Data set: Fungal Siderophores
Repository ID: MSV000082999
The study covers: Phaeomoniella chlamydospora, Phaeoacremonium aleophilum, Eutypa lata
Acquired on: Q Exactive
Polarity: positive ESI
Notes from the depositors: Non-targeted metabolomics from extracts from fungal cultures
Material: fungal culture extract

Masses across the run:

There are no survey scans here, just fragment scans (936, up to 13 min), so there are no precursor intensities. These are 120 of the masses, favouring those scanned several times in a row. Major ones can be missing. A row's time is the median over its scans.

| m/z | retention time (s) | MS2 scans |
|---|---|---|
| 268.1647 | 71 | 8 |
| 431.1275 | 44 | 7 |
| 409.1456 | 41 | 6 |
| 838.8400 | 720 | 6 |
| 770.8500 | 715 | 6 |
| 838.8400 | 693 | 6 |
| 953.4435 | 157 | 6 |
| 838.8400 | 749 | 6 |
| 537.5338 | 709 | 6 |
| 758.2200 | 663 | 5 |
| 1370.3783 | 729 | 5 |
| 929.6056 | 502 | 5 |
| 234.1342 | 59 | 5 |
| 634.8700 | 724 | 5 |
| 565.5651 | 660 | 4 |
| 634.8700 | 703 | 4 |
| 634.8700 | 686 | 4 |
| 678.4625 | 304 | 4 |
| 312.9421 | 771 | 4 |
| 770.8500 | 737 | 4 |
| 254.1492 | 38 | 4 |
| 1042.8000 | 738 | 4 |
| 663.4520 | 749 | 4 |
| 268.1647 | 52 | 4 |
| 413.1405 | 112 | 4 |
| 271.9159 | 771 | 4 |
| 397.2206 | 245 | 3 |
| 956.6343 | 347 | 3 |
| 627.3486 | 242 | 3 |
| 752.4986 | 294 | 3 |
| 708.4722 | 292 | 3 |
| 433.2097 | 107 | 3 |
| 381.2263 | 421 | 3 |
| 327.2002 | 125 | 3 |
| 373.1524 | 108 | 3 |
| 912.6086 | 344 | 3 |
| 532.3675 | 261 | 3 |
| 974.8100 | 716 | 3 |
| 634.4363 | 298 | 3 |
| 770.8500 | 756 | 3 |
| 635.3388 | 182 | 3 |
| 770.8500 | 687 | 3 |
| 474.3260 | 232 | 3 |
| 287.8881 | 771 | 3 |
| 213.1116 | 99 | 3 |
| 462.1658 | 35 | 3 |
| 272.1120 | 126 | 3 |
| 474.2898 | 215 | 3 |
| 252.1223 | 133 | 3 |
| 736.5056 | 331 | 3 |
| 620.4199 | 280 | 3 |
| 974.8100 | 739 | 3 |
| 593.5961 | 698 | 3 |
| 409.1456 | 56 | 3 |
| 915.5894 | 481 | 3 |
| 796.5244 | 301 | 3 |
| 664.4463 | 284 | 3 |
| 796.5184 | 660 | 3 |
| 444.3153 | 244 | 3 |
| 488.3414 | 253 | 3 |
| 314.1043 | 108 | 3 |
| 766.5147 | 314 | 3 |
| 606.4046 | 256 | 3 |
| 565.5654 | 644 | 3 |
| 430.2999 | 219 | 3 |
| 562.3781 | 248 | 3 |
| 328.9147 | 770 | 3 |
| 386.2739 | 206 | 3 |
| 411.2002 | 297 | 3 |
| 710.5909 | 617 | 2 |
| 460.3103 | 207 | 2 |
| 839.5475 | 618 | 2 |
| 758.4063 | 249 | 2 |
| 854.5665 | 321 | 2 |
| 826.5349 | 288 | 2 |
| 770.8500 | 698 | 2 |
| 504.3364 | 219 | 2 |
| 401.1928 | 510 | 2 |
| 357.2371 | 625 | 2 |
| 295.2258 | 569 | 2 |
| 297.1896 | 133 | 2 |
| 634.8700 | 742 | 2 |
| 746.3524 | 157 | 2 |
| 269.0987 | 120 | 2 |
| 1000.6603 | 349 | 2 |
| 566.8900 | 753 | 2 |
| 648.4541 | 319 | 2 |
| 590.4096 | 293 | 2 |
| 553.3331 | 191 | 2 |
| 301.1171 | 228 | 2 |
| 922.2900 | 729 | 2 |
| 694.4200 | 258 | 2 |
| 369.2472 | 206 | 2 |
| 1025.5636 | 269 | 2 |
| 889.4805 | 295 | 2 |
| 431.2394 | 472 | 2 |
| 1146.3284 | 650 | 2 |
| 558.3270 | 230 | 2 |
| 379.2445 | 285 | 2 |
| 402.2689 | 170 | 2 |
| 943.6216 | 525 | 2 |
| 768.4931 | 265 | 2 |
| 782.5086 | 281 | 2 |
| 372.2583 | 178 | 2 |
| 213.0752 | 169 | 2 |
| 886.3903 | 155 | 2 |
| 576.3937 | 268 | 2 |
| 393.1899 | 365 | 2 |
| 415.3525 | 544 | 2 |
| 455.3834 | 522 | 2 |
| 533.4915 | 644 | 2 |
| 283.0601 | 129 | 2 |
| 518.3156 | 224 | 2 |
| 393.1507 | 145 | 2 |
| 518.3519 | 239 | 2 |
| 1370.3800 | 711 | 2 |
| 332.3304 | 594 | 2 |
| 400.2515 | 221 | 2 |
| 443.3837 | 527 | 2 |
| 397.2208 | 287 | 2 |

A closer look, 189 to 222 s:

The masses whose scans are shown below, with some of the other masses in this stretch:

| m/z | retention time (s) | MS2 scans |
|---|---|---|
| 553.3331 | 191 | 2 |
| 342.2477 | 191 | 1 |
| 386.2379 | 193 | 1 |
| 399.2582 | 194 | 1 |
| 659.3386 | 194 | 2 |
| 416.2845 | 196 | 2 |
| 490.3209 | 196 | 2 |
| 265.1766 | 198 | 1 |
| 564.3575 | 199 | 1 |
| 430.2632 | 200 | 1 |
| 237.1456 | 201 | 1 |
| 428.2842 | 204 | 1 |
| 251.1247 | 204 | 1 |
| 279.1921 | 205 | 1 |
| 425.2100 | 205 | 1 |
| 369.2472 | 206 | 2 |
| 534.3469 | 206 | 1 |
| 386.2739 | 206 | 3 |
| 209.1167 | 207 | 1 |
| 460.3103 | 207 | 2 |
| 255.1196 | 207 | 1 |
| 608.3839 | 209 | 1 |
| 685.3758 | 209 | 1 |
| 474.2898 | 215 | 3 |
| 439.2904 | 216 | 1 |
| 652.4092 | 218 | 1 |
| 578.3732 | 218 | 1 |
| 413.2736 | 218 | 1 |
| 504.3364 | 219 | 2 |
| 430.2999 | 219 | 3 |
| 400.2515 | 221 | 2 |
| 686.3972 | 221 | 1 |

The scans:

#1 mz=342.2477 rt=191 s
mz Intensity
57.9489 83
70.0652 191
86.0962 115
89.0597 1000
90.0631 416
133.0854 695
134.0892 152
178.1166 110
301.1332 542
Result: Ion formula probably C15H36NO7+. This ion alone may not settle the call. Estimated probability 0.72.
Assigned peaks: 89.0597 = C4H9O2+; 133.0854 = C6H13O3+

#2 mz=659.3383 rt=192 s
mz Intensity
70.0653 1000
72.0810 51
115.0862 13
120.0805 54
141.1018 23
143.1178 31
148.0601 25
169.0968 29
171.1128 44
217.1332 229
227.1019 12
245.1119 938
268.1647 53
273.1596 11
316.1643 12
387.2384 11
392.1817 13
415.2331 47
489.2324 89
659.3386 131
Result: Likely CC(NC(=O)C(N)C(C)C)C(=O)N1CCCC1C(=O)NC(Cc1ccccc1)C(=O)N1CCCC1C(=O)NC(CCC(=O)O)C(=O)O or a close isomer (C32H46N6O9, [M+H]+). Estimated probability 0.74. Class: Carboxylic acids and derivatives.
Assigned peaks: 70.0653 = C4H8N+; 72.0810 = C4H10N+; 120.0805 = C8H10N+; 171.1128 = C8H15N2O2+; 217.1332 = C13H17N2O+; 245.1119 = C10H17N2O5+; 268.1647 = C13H22N3O3+; 415.2331 = C22H31N4O4+; 489.2324 = C24H33N4O7+ loss of C8H14N2O2; 659.3386 = C32H47N6O9+ (precursor)

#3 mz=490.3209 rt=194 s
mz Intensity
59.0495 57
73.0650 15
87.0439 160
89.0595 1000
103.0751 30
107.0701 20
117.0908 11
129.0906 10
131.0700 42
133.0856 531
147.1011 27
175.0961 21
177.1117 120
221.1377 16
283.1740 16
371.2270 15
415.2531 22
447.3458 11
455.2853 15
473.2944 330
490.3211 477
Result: Likely COCCOCCOCCOCCOCCOCCOCCOCCOCCOCCO (C21H44O11, [M+NH4]+). Estimated probability 0.72. Class: Organooxygen compounds.
Assigned peaks: 59.0495 = C3H7O+; 87.0439 = C4H7O2+; 89.0595 = C4H9O2+; 131.0700 = C6H11O3+; 133.0856 = C6H13O3+; 177.1117 = C8H17O4+; 473.2944 = C21H45O11+ loss of NH3; 490.3211 = C21H48NO11+ (precursor)
Chance of each structure for C21H44O11 [M+NH4]+: 72% COCCOCCOCCOCCOCCOCCOCCOCCOCCOCCO; 28% other

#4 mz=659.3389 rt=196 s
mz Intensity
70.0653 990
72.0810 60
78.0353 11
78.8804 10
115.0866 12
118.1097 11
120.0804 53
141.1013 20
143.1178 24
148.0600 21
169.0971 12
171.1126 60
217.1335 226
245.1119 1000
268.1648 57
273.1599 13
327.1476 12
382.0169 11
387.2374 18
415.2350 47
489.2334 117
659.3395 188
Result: Likely CC(NC(=O)C(N)C(C)C)C(=O)N1CCCC1C(=O)NC(Cc1ccccc1)C(=O)N1CCCC1C(=O)NC(CCC(=O)O)C(=O)O or a close isomer (C32H46N6O9, [M+H]+). Estimated probability 0.74. Class: Carboxylic acids and derivatives.
Assigned peaks: 70.0653 = C4H8N+; 72.0810 = C4H10N+; 120.0804 = C8H10N+; 171.1126 = C8H15N2O2+; 217.1335 = C13H17N2O+; 245.1119 = C10H17N2O5+; 268.1648 = C13H22N3O3+; 489.2334 = C24H33N4O7+ loss of C8H14N2O2; 659.3395 = C32H47N6O9+ (precursor)

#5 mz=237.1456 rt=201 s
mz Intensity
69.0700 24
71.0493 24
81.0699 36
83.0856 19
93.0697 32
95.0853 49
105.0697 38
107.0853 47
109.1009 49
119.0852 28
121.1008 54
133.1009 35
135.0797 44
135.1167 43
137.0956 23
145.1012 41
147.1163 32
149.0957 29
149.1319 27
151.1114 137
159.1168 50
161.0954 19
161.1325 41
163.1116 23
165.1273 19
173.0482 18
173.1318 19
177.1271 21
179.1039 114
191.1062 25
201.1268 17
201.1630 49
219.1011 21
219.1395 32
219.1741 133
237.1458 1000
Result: Ion formula probably C12H22NaO3+. The call may need more than this one scan. Estimated probability 0.77.
Assigned peaks: 69.0700 = C5H9+ loss of C7H13NaO3; 71.0493 = C4H7O+ loss of C8H15NaO2; 81.0699 = C6H9+ loss of C6H13NaO3; 83.0856 = C6H11+ loss of C6H11NaO3; 93.0697 = C7H9+; 95.0853 = C7H11+ loss of C5H11NaO3; 105.0697 = C8H9+; 107.0853 = C8H11+; 109.1009 = C8H13+ loss of C4H9NaO3; 119.0852 = C9H11+; 121.1008 = C9H13+; 133.1009 = C10H13+; 135.0797 = C9H11O+; 135.1167 = C10H15+; 137.0956 = C9H13O+; 145.1012 = C11H13+; 147.1163 = C11H15+; 149.0957 = C10H13O+; 149.1319 = C11H17+; 151.1114 = C10H15O+; 159.1168 = C12H15+; 161.1325 = C12H17+; 163.1116 = C11H15O+; 165.1273 = C11H17O+; 177.1271 = C12H17O+; 179.1039 = C9H16NaO2+ loss of C3H6O; 237.1458 = C12H22NaO3+ (precursor)

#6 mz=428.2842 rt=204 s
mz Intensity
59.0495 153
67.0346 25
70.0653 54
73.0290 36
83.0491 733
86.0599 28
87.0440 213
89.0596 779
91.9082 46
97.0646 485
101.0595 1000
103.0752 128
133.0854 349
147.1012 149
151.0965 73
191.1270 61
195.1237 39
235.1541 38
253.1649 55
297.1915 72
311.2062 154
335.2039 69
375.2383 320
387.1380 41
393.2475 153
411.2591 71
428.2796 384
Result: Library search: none. Formula candidates: C19H42NO9+, score 0.71. If C19H42NO9+: peaks explained: 411.2591 C19H39O9+, 393.2475 C19H37O8+, 311.2062 C14H31O7+, 253.1649 C11H25O6+, 191.1270 C9H19O4+, 151.0965 C6H15O4+, 147.1012 C7H15O3+, 133.0854 C6H13O3+, 103.0752 C5H11O2+, 101.0595 C5H9O2+, 97.0646 C6H9O+, 89.0596 C4H9O2+, 87.0440 C4H7O2+, 83.0491 C5H7O+, 59.0495 C3H7O+. Precursor loses H2O + NH3 to 393.2475.

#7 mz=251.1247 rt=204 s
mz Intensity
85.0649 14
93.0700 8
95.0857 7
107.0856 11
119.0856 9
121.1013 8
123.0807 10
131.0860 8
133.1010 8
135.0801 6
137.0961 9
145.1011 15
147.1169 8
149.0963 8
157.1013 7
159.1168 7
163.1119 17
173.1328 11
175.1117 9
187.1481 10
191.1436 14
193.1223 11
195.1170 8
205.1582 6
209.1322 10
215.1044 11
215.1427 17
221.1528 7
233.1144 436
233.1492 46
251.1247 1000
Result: Ion C12H20NaO4+, likely [M+Na]+ of C12H20O4; structure open. Estimated probability 0.82.
Assigned peaks: 233.1144 = C12H18NaO3+ loss of H2O; 251.1247 = C12H20NaO4+ (precursor)

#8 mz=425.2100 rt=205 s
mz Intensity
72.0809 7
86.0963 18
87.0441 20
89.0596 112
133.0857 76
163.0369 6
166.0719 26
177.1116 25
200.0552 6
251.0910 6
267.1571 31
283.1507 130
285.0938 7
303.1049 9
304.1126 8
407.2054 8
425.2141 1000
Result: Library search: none. No confident formula. By mass alone: 166.0719 C6H8N5O+, 133.0857 C6H13O3+, 89.0596 C4H9O2+, 87.0441 C4H7O2+, 86.0963 C5H12N+, 72.0809 C4H10N+. Possible markers: 133.0857 (polyethylene glycol unit), 89.0596 (polyethylene glycol unit).

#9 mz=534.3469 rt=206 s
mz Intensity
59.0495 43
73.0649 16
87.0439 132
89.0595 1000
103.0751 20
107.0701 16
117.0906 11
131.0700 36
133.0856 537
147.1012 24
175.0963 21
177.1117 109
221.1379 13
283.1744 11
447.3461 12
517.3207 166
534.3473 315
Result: Ion C23H52NO12+, likely [M+NH4]+ of C23H48O12; structure open. Estimated probability 0.99. Class: Organooxygen compounds.
Assigned peaks: 59.0495 = C3H7O+; 87.0439 = C4H7O2+; 89.0595 = C4H9O2+; 133.0856 = C6H13O3+; 177.1117 = C8H17O4+; 517.3207 = C23H49O12+ loss of NH3; 534.3473 = C23H52NO12+ (precursor)

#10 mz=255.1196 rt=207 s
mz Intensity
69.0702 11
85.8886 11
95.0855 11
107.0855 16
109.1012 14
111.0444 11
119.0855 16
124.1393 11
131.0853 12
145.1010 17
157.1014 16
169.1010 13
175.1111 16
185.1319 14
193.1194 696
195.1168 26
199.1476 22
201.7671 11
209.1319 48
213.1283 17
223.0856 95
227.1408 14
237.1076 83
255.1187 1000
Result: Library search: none. Formula candidates: C11H20NaO5+, score 0.28.

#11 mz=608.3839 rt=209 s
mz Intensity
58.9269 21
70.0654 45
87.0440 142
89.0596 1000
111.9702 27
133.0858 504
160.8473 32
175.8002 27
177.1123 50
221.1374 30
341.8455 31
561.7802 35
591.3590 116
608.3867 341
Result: Level 3: C26H54O14 | [M+NH4]+ | HO-PEG13-OH or isomer | OCCOCCOCCOCCOCCOCCOCCOCCOCCOCCOCCOCCOCCO.
Assigned peaks: 87.0440 = C4H7O2+; 89.0596 = C4H9O2+; 133.0858 = C6H13O3+; 177.1123 = C8H17O4+; 221.1374 = C10H21O5+; 608.3867 = C26H58NO14+ (precursor)

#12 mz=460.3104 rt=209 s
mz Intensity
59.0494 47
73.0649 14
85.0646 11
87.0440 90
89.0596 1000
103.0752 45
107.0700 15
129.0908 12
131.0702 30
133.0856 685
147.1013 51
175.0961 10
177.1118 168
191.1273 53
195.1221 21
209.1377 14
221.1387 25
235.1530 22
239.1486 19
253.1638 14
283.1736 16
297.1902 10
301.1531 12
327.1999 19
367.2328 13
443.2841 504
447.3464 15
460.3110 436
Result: Ion C20H46NO10+, likely [M+NH4]+ of C20H42O10; structure open. Estimated probability 0.96. Class: Organooxygen compounds.
Assigned peaks: 59.0494 = C3H7O+; 87.0440 = C4H7O2+; 89.0596 = C4H9O2+; 103.0752 = C5H11O2+; 133.0856 = C6H13O3+; 147.1013 = C7H15O3+; 177.1118 = C8H17O4+; 191.1273 = C9H19O4+; 443.2841 = C20H43O10+ loss of NH3; 460.3110 = C20H46NO10+ (precursor)

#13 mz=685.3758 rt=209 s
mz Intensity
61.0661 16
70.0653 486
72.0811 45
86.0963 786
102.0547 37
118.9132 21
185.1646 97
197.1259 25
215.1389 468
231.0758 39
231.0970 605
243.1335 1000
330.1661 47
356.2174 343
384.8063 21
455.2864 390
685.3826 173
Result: Ion C31H53N6O11+, likely [M+H]+ of C31H52N6O11; structure open. Estimated probability 0.86. Class: Carboxylic acids and derivatives.
Assigned peaks: 70.0653 = C4H8N+; 72.0811 = C4H10N+; 86.0963 = C5H12N+; 185.1646 = C10H21N2O+; 215.1389 = C10H19N2O3+; 231.0970 = C9H15N2O5+; 243.1335 = C11H19N2O4+; 330.1661 = C14H24N3O6+; 356.2174 = C17H30N3O5+; 685.3826 = C31H53N6O11+ (precursor)

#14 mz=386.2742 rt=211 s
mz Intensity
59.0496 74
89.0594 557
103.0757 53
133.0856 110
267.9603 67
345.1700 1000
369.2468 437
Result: Ion C17H40NO8+, likely [M+NH4]+ of C17H36O8; structure open. Estimated probability 0.92. Class: Organooxygen compounds. This scan alone may not settle the call.
Assigned peaks: 59.0496 = C3H7O+; 89.0594 = C4H9O2+; 103.0757 = C5H11O2+; 133.0856 = C6H13O3+; 369.2468 = C17H37O8+ loss of NH3

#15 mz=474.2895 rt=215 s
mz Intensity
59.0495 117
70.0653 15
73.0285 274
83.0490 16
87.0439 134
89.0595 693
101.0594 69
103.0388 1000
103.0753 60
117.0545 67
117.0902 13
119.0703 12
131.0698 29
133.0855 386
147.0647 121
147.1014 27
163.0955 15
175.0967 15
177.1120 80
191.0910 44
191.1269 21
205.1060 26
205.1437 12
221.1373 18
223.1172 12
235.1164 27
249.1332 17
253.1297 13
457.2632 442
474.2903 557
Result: Ion C20H44NO11+, likely [M+NH4]+ of C20H40O11; structure open. Estimated probability 0.98. Class: Carboxylic acids and derivatives.
Assigned peaks: 59.0495 = C3H7O+; 73.0285 = C3H5O2+; 87.0439 = C4H7O2+; 89.0595 = C4H9O2+; 101.0594 = C5H9O2+; 103.0388 = C4H7O3+; 103.0753 = C5H11O2+; 117.0545 = C5H9O3+; 133.0855 = C6H13O3+; 147.0647 = C6H11O4+; 177.1120 = C8H17O4+; 191.0910 = C8H15O5+; 457.2632 = C20H41O11+ loss of NH3; 474.2903 = C20H44NO11+ (precursor)
Chance of each structure for C20H40O11 [M+NH4]+: 16% COCCOCCOCCOCCOCCOCCOCCOCCOCC(=O)OC; 6% CCOC(=O)COCCOCCOCCOCCOCCOCCOCCOCCO (in silico); 3% COC(=O)CCOCCOCCOCCOCCOCCOCCOCCOCCO; 75% other

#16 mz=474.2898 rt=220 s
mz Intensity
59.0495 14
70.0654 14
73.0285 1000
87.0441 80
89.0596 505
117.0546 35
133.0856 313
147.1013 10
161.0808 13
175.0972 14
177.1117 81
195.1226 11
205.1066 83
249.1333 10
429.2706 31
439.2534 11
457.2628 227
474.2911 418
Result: Ion C20H44NO11+, likely [M+NH4]+ of C20H40O11; structure open. Estimated probability 0.89.
Assigned peaks: 73.0285 = C3H5O2+; 87.0441 = C4H7O2+; 89.0596 = C4H9O2+; 133.0856 = C6H13O3+; 177.1117 = C8H17O4+; 205.1066 = C9H17O5+; 457.2628 = C20H41O11+ loss of NH3; 474.2911 = C20H44NO11+ (precursor)
Chance of each structure for C20H40O11 [M+NH4]+: 13% COCCOCCOCCOCCOCCOCCOCCOCCOCCOC=O; 87% other

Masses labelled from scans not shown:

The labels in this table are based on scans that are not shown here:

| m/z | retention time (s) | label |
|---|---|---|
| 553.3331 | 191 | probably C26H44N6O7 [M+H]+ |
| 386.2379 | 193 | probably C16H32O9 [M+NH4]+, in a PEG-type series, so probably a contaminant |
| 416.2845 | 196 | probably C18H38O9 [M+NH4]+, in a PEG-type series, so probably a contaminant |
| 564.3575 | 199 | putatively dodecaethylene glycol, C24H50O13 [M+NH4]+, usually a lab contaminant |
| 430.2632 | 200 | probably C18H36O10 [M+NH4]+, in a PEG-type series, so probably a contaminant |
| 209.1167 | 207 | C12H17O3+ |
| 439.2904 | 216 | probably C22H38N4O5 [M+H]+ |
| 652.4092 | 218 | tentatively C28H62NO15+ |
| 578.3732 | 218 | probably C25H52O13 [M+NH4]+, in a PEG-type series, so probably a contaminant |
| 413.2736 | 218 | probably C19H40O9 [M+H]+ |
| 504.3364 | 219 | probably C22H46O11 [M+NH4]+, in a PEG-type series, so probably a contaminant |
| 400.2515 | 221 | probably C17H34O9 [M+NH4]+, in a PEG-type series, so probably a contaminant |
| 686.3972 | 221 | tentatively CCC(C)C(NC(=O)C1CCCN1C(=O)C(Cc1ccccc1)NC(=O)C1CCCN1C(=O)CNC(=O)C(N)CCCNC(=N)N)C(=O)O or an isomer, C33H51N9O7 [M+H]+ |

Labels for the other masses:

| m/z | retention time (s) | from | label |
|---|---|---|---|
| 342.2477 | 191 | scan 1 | tentatively C15H36NO7+, in a PEG-type series, so probably a contaminant |
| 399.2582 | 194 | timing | probably [M+H]+ of the molecule that gives 416.2845 (C18H38O9), in a PEG-type series, so probably a contaminant |
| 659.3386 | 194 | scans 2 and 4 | likely CC(NC(=O)C(N)C(C)C)C(=O)N1CCCC1C(=O)NC(Cc1ccccc1)C(=O)N1CCCC1C(=O)NC(CCC(=O)O)C(=O)O or an isomer, C32H46N6O9 [M+H]+ |
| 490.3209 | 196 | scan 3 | likely COCCOCCOCCOCCOCCOCCOCCOCCOCCOCCO, C21H44O11 [M+NH4]+, usually a lab contaminant |
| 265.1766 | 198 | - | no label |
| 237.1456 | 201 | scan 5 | tentatively C12H22NaO3+ |
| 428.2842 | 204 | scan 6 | no label |
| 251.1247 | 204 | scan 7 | probably C12H20O4 [M+Na]+ |
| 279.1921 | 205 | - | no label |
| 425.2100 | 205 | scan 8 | no label |
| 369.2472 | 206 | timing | probably [M+H]+ of the molecule that gives 386.2739 (C17H36O8), in a PEG-type series, so probably a contaminant |
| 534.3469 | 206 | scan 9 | probably C23H48O12 [M+NH4]+, in a PEG-type series, so probably a contaminant |
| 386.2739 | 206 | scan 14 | probably C17H36O8 [M+NH4]+, in a PEG-type series, so probably a contaminant |
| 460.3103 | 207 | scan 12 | probably C20H42O10 [M+NH4]+, in a PEG-type series, so probably a contaminant |
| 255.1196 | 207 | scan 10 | no label |
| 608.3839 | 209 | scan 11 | tentatively HO-PEG13-OH or an isomer, C26H54O14 [M+NH4]+, usually a lab contaminant |
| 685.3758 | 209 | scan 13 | probably C31H52N6O11 [M+H]+ |
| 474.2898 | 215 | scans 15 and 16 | probably C20H40O11 [M+NH4]+, in a PEG-type series, so probably a contaminant |
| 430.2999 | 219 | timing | probably [M+NH4]+ of the molecule that gives 413.2736 (C19H40O9) |

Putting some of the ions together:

- At 196 s, 2 masses probably come from one molecule, C18H38O9, in a PEG-type series, so probably a contaminant: 416.2845 [M+NH4]+ and 399.2582 [M+H]+.
- At 206 s, 2 masses probably come from one molecule, C17H36O8, in a PEG-type series, so probably a contaminant: 386.2739 [M+NH4]+ and 369.2472 [M+H]+.
- At 218 s, 2 masses probably come from one molecule, C19H40O9: 413.2736 [M+H]+ and 430.2999 [M+NH4]+.